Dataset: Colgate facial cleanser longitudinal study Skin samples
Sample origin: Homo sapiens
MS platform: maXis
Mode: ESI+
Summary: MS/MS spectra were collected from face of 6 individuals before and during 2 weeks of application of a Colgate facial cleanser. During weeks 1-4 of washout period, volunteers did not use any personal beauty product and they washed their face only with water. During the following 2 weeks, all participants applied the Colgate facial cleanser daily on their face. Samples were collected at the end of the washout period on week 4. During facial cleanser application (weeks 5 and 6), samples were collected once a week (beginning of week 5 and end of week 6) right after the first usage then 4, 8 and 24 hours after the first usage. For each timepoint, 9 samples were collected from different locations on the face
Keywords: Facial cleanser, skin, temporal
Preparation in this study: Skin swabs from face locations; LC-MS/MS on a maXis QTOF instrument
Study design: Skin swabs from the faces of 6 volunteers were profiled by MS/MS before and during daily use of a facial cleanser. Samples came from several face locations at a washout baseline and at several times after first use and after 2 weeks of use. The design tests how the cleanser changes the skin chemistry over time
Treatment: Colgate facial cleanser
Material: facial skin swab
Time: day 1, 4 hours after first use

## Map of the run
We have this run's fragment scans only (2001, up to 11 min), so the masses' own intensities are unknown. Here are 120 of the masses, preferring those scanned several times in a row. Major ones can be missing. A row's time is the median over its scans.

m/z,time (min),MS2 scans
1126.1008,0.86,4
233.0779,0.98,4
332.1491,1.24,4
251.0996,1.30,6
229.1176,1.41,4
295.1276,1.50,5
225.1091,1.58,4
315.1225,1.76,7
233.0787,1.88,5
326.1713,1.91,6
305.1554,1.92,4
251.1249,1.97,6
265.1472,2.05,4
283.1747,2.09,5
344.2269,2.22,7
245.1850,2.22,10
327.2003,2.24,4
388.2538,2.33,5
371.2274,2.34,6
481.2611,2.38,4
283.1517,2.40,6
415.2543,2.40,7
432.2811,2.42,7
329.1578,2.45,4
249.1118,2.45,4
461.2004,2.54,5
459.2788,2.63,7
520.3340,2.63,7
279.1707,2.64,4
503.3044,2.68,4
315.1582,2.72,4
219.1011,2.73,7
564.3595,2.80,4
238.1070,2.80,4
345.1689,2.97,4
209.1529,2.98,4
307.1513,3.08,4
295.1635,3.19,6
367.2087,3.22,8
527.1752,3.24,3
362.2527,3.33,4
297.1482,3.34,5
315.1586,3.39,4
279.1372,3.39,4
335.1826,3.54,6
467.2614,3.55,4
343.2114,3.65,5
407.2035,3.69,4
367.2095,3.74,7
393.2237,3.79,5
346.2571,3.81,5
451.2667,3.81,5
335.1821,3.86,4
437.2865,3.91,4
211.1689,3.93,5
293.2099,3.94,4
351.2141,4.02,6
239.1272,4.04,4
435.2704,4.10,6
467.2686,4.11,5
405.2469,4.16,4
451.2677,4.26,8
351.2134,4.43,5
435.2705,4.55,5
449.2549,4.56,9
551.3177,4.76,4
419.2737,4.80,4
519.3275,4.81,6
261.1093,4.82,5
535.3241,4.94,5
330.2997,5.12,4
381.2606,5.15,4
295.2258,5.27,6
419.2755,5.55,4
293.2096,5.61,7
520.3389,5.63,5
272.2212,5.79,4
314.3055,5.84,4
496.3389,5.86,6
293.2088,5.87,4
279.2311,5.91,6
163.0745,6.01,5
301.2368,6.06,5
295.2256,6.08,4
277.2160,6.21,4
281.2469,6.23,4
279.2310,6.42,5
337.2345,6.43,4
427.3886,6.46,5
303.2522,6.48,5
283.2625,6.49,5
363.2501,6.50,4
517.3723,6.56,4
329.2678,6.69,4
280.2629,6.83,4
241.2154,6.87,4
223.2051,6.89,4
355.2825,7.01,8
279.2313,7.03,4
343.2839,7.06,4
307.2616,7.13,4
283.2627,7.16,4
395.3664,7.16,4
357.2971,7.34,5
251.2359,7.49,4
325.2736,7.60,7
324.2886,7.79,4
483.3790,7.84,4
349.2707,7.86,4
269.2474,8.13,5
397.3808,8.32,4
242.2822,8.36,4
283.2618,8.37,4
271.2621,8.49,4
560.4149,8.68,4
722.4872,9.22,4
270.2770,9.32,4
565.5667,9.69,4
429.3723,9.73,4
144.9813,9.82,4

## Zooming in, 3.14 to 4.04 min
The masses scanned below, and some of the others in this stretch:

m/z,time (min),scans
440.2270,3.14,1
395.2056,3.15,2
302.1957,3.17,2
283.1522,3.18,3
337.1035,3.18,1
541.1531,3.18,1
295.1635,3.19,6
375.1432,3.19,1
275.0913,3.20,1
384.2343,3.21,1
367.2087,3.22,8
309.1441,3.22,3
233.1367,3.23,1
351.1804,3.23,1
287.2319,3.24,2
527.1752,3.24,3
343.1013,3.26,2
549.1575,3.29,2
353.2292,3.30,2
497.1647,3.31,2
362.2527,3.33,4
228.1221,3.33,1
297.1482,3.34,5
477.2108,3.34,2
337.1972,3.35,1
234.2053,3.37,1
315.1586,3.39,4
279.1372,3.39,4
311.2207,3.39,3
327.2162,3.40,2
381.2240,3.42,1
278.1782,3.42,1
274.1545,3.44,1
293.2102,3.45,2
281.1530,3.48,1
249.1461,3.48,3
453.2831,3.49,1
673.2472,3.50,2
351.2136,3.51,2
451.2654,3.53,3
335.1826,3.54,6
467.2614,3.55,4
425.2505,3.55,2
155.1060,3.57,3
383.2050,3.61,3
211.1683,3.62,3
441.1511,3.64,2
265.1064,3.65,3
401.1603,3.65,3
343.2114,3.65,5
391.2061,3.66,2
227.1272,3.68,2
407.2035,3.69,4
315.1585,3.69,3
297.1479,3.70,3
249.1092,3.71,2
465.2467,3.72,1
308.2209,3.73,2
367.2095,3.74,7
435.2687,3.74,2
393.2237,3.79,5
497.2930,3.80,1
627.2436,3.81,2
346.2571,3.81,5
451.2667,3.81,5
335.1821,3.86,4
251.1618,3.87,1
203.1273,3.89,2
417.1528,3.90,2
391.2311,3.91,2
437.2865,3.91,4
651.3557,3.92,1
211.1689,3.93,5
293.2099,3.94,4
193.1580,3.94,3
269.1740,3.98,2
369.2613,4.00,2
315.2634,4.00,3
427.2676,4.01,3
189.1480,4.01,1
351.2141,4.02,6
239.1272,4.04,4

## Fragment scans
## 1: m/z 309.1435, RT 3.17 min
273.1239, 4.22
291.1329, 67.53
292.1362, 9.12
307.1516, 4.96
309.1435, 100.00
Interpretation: C15H21N2O5+; most likely C15H20N2O5 as [M+H]+. No structure assigned.
Assigned peaks: m/z 273.1239 C15H17N2O3+ (2 H2O lost) | m/z 291.1329 C15H19N2O4+ (H2O lost) | m/z 309.1435 C15H21N2O5+ precursor

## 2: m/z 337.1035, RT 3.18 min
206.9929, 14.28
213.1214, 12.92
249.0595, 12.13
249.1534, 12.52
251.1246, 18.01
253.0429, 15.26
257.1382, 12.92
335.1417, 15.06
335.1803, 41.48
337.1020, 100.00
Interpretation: Tentative composition C18H18NaO5+. Another ion of the same compound would help confirm this.

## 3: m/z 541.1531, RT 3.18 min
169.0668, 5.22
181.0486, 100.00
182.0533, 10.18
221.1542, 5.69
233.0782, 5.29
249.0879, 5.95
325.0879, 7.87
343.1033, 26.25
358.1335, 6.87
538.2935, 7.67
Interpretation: C24H29O14+; most likely C24H28O14 as [M+H]+. No structure assigned. A better scan would help confirm this.
Ranked candidates for C24H28O14 [M+H]+: 0.27 COc1cc(C(=O)OCC2OC(OC(=O)c3cc(OC)c(O)c(OC)c3)C(O)C(O)C2O)cc(OC)c1O | 0.23 COc1cc(C(=O)OCC2OC(Oc3c(OC)cc(C(=O)O)cc3OC)C(O)C(O)C2O)cc(OC)c1O | 0.50 none of these
Assigned peaks: m/z 181.0486 C9H9O4+ | m/z 221.1542 C14H21O2+ | m/z 343.1033 C15H19O9+

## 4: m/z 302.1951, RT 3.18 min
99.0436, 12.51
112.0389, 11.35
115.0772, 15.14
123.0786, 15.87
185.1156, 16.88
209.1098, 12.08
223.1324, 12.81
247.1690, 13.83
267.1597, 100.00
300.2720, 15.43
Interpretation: Tentative composition C15H28NO5+.
Assigned peaks: m/z 99.0436 C5H7O2+ | m/z 112.0389 C5H6NO2+ | m/z 185.1156 C10H17O3+ | m/z 223.1324 C13H19O3+ | m/z 267.1597 C15H23O4+ (H2O + NH3 lost)

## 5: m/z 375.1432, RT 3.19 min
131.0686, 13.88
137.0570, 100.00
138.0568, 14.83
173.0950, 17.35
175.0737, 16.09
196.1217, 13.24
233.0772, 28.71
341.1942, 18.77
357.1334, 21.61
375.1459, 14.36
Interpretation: C20H23O7+; most likely C20H22O7 as [M+H]+. No structure assigned. Much of the strong signal is not assigned to this ion.

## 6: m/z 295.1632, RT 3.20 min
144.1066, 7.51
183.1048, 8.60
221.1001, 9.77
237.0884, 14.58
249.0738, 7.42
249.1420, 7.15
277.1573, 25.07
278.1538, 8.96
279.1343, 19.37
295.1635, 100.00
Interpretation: Tentative composition C15H23N2O4+. A better scan would help confirm this.

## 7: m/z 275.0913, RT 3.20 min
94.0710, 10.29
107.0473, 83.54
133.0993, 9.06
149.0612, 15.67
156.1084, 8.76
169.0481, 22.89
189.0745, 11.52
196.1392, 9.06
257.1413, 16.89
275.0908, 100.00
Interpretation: The ion is C15H15O5+. A better scan would help confirm this.

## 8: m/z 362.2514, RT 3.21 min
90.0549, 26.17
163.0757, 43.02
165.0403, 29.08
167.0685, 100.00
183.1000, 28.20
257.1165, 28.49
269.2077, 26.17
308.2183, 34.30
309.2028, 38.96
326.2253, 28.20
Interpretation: Tentative composition C18H36NO6+. A better scan would help confirm this. Much of the strong signal is not assigned to this ion.

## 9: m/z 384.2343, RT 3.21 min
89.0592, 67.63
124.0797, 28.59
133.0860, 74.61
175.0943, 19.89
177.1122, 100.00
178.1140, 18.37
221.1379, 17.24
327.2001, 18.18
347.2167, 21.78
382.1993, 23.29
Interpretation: Tentative composition C18H35NNaO6+. Another ion of the same compound would help confirm this.
Assigned peaks: m/z 89.0592 C4H9O2+ | m/z 133.0860 C6H13O3+ | m/z 177.1122 C8H17O4+ | m/z 221.1379 C10H21O5+

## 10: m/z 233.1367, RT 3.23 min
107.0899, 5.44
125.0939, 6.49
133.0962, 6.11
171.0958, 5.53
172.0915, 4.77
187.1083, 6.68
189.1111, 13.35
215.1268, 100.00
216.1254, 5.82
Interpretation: C11H21O5+; most likely C11H20O5 as [M+H]+. No structure assigned. A better scan would help confirm this.
Ranked candidates for C11H20O5 [M+H]+: 0.17 9-(2-hydroxyethoxy)-9-oxononanoic acid, O=C(O)CCCCCCCC(=O)OCCO (in silico) | 0.83 none of these
Assigned peaks: m/z 189.1111 C9H17O4+ (C2H4O lost) | m/z 215.1268 C11H19O4+ (H2O lost)

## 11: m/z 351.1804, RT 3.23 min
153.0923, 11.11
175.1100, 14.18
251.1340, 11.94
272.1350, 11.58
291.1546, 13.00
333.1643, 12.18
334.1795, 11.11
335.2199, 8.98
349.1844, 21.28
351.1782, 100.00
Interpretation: Tentative composition C19H27O6+. The call may need more than this one scan.

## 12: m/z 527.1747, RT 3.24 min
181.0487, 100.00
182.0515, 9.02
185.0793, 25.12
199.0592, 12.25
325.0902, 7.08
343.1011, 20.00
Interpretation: [M+H]+ of C24H30O13; a weak lead is COc1cc(C(=O)OCC2OC(Oc3cc(OC)c(OC)c(OC)c3)C(O)C(O)C2O)cc(OC)c1O or something close to it. Class: Tannins.
Ranked candidates for C24H30O13 [M+H]+: 0.12 COc1cc(C(=O)OCC2OC(Oc3cc(OC)c(OC)c(OC)c3)C(O)C(O)C2O)cc(OC)c1O | 0.04 COc1cc(OC)c(OC2OC(COC(=O)c3cc(OC)c(O)c(OC)c3)C(O)C(O)C2O)c(OC)c1 (in silico) | 0.84 none of these
Assigned peaks: m/z 181.0487 C9H9O4+ | m/z 185.0793 C9H13O4+ | m/z 199.0592 C9H11O5+ | m/z 325.0902 C15H17O8+ | m/z 343.1011 C15H19O9+

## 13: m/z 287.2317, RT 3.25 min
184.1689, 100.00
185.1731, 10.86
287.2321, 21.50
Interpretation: Likely carboxymethyl-dimethyl-[3-(octanoylamino)propyl]azanium, CCCCCCCC(=O)NCCC[N+](C)(C)CC(=O)[O-] (C15H30N2O3, [M+H]+).
Ranked candidates for C15H30N2O3 [M+H]+: 0.82 carboxymethyl-dimethyl-[3-(octanoylamino)propyl]azanium, CCCCCCCC(=O)NCCC[N+](C)(C)CC(=O)[O-] | 0.18 none of these
Assigned peaks: m/z 184.1689 C11H22NO+ from *CCCNC(=O)CCCCCCC | m/z 287.2321 C15H31N2O3+ precursor

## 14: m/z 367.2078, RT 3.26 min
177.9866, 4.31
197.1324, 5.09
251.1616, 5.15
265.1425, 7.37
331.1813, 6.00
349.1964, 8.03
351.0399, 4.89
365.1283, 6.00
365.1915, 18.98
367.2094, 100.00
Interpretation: Tentative composition C18H32NaO6+. A better scan would help confirm this.

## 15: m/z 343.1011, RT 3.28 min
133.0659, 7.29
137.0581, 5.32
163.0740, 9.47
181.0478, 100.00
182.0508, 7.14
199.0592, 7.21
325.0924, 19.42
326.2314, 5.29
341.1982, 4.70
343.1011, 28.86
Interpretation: The ion is C15H19O9+.
Assigned peaks: m/z 133.0659 C9H9O+ | m/z 163.0740 C10H11O2+ | m/z 181.0478 C9H9O4+ | m/z 199.0592 C9H11O5+ | m/z 325.0924 C15H17O8+ (H2O lost) | m/z 343.1011 C15H19O9+ precursor

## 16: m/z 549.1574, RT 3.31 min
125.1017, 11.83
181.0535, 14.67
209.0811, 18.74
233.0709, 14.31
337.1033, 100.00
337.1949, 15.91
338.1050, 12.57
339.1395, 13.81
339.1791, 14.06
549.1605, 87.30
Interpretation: Elutes with scan 12, and together they fit one molecule, C24H30O13, as [M+H]+ there and [M+Na]+ here. So this ion is probably C24H30NaO13+.
Assigned peaks: m/z 209.0811 C11H13O4+ | m/z 337.1033 C18H18NaO5+ | m/z 339.1395 C15H24NaO7+ | m/z 549.1605 C24H30NaO13+ precursor

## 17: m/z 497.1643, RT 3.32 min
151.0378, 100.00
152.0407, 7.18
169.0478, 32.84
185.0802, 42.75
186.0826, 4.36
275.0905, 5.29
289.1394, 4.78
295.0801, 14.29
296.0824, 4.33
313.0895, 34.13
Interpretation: [M+H]+ of C23H28O12; a weak lead is COc1cc(C(=O)OCC2OC(Oc3cc(OC)c(OC)c(OC)c3)C(O)C(O)C2O)ccc1O or something close to it. Class: Tannins.
Assigned peaks: m/z 151.0378 C8H7O3+ | m/z 185.0802 C9H13O4+ | m/z 275.0905 C15H15O5+ | m/z 295.0801 C14H15O7+ | m/z 313.0895 C14H17O8+

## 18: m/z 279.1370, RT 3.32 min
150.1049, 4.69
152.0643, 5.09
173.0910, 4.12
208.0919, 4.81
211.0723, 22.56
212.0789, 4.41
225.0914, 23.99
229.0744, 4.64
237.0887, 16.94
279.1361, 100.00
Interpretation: Tentative composition C19H19O2+.

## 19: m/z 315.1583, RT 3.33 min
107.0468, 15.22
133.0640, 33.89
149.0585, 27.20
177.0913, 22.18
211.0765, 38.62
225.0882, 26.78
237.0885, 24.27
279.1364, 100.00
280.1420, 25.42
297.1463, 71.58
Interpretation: C19H23O4+; most likely C19H22O4 as [M+H]+. No structure assigned.
Assigned peaks: m/z 133.0640 C9H9O+ | m/z 149.0585 C9H9O2+ | m/z 177.0913 C11H13O2+ | m/z 211.0765 C14H11O2+ | m/z 279.1364 C19H19O2+ (2 H2O lost) | m/z 297.1463 C19H21O3+ (H2O lost)

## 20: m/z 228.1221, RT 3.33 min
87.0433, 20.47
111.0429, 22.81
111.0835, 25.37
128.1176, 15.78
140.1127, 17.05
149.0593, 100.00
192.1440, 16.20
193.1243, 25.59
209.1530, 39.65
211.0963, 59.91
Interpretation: The ion is C11H18NO4+.

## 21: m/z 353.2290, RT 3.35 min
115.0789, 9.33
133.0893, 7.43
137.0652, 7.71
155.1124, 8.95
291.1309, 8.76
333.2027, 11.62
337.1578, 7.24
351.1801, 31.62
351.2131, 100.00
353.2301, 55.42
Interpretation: Tentative composition C20H33O5+. A better scan would help confirm this.

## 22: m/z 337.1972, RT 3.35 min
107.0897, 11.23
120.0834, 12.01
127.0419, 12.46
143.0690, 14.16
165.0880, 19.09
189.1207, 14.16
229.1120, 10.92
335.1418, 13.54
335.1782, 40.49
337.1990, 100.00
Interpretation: Tentative composition C17H30NaO5+. The call may need more than this one scan.

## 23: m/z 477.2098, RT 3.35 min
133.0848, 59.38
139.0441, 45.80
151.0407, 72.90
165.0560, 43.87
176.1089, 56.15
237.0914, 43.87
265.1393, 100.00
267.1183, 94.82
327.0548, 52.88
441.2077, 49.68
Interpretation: The ion is C25H33O9+. A better scan would help confirm this. Much of the strong signal is not assigned to this ion.

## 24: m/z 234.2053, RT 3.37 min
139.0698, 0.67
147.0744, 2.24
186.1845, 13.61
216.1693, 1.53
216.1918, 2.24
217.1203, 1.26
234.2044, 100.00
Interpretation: Tentative composition C12H28NO3+.
Ranked candidates for C12H27NO3 [M+H]+: 0.14 N,N-bis(2-hydroxyethyl)octan-1-amine oxide, CCCCCCCC[N+]([O-])(CCO)CCO | 0.86 none of these
Assigned peaks: m/z 186.1845 C11H24NO+ (CH4O2 lost) | m/z 234.2044 C12H28NO3+ precursor

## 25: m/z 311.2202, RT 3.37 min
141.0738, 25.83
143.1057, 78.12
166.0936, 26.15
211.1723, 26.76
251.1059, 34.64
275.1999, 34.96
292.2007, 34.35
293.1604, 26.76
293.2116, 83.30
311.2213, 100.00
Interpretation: Tentative composition C18H31O4+. Much of the strong signal is not assigned to this ion.

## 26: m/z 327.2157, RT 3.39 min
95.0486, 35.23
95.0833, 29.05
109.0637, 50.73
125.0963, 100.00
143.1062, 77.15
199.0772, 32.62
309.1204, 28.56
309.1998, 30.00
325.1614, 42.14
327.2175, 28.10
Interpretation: Tentative composition C18H31O5+. Much of the strong signal is not assigned to this ion.

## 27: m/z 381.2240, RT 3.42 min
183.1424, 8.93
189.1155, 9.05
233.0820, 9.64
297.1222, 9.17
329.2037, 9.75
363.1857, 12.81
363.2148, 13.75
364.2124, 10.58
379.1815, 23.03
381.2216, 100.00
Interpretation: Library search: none. No confident formula. Precursor loses H2O to 363.2148.

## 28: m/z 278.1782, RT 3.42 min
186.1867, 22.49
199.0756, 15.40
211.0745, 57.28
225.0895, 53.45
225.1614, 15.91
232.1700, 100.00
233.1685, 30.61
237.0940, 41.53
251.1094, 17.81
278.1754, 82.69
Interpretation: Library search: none. No confident formula.

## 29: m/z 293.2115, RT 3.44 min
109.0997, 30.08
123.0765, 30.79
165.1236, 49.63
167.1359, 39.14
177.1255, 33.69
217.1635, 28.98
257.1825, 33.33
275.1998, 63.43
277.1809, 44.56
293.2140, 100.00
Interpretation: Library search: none. No confident formula. Precursor loses H2O to 275.1998.

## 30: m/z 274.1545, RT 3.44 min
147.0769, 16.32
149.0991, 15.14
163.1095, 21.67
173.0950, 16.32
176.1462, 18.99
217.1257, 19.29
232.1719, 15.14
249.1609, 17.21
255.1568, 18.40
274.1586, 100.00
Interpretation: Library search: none. No confident formula.

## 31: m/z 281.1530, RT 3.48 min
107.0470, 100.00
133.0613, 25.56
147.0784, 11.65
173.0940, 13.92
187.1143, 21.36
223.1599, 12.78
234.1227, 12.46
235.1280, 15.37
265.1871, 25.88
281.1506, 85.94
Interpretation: Tentative composition C19H21O2+. Much of the strong signal is not assigned to this ion.

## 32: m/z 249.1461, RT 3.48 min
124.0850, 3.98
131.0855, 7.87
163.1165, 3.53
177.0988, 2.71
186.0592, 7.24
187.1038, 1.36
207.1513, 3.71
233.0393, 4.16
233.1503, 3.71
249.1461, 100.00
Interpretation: Tentative composition C13H22NaO3+. A better scan would help confirm this.

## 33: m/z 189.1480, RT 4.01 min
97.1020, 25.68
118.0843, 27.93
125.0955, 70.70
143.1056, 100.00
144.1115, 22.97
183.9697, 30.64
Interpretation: C10H21O3+; most likely C10H20O3 as [M+H]+. No structure assigned.
Assigned peaks: m/z 97.1020 C7H13+ (C3H8O3 lost) | m/z 125.0955 C8H13O+ | m/z 143.1056 C8H15O2+ (C2H6O lost)

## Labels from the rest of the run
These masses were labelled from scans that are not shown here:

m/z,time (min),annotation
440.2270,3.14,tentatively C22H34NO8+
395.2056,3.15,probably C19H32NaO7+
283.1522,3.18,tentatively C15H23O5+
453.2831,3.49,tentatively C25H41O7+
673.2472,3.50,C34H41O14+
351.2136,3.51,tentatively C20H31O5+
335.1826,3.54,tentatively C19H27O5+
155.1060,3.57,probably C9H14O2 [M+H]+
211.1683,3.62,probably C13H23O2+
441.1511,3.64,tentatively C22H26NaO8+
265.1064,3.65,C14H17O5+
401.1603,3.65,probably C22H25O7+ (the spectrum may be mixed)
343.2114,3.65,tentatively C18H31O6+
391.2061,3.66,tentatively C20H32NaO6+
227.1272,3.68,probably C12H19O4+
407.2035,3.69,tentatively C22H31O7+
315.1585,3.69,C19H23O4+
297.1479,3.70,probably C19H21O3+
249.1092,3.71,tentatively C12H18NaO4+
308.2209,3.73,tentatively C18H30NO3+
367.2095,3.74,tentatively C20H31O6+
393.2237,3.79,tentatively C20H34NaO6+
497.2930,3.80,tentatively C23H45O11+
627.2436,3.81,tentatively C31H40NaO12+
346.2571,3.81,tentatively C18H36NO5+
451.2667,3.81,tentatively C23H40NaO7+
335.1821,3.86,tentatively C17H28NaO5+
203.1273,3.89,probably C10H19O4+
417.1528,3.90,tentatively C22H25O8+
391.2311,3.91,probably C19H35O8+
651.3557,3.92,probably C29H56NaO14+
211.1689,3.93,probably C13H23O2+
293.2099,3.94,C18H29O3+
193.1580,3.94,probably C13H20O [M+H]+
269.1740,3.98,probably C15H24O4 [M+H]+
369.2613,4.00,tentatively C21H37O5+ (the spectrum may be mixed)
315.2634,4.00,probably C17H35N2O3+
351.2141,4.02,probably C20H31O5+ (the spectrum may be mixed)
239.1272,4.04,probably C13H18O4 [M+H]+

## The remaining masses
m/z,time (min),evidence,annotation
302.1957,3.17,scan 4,tentatively C15H28NO5+
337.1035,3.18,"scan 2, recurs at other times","tentatively C18H18NaO5+ (perhaps background, or a peak's tail)"
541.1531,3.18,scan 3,probably C24H28O14 [M+H]+
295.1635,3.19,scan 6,tentatively C15H23N2O4+
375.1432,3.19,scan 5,probably C20H22O7 [M+H]+ (the spectrum may be mixed)
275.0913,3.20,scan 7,probably C15H15O5+
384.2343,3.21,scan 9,tentatively C18H35NNaO6+
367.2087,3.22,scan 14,tentatively C18H32NaO6+
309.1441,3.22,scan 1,probably C15H20N2O5 [M+H]+
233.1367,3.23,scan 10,probably C11H20O5 [M+H]+
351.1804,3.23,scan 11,tentatively C19H27O6+
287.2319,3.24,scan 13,"likely carboxymethyl-dimethyl-[3-(octanoylamino)propyl]azanium, C15H30N2O3 [M+H]+, usually a lab contaminant"
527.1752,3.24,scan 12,"tentatively COc1cc(C(=O)OCC2OC(Oc3cc(OC)c(OC)c(OC)c3)C(O)C(O)C2O)cc(OC)c1O or an isomer, C24H30O13 [M+H]+"
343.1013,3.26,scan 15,C15H19O9+
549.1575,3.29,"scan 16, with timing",probably [M+Na]+ of the molecule that gives 527.1752 (C24H30O13)
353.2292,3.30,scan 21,tentatively C20H33O5+
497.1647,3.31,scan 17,"tentatively COc1cc(C(=O)OCC2OC(Oc3cc(OC)c(OC)c(OC)c3)C(O)C(O)C2O)ccc1O or an isomer, C23H28O12 [M+H]+"
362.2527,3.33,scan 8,tentatively C18H36NO6+ (the spectrum may be mixed)
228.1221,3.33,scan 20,probably C11H18NO4+
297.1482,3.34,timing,probably [M+H-H2O]+ of the molecule that gives 315.1586 (C19H22O4)
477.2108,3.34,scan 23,probably C25H33O9+ (the spectrum may be mixed)
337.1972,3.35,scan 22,tentatively C17H30NaO5+
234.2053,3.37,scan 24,tentatively C12H28NO3+
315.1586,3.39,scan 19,probably C19H22O4 [M+H]+
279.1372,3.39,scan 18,tentatively C19H19O2+
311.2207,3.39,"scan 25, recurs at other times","tentatively C18H31O4+ (the spectrum may be mixed) (perhaps background, or a peak's tail)"
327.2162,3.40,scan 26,tentatively C18H31O5+ (the spectrum may be mixed)
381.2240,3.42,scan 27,unassigned
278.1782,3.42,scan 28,unassigned
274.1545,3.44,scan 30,unassigned
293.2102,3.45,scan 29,unassigned
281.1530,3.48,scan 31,tentatively C19H21O2+ (the spectrum may be mixed)
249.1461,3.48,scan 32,tentatively C13H22NaO3+
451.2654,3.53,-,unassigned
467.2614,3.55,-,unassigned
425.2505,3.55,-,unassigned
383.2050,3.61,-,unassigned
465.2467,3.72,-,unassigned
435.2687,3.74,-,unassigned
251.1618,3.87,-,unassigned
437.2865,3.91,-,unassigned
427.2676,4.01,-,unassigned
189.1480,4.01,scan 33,probably C10H20O3 [M+H]+

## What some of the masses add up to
- At 3.24 min, 2 masses probably come from one molecule, tentatively COc1cc(C(=O)OCC2OC(Oc3cc(OC)c(OC)c(OC)c3)C(O)C(O)C2O)cc(OC)c1O or an isomer (C24H30O13): 527.1752 [M+H]+ and 549.1575 [M+Na]+.
- At 3.39 min, 2 masses probably come from one molecule, C19H22O4: 315.1586 [M+H]+ and 297.1482 [M+H-H2O]+.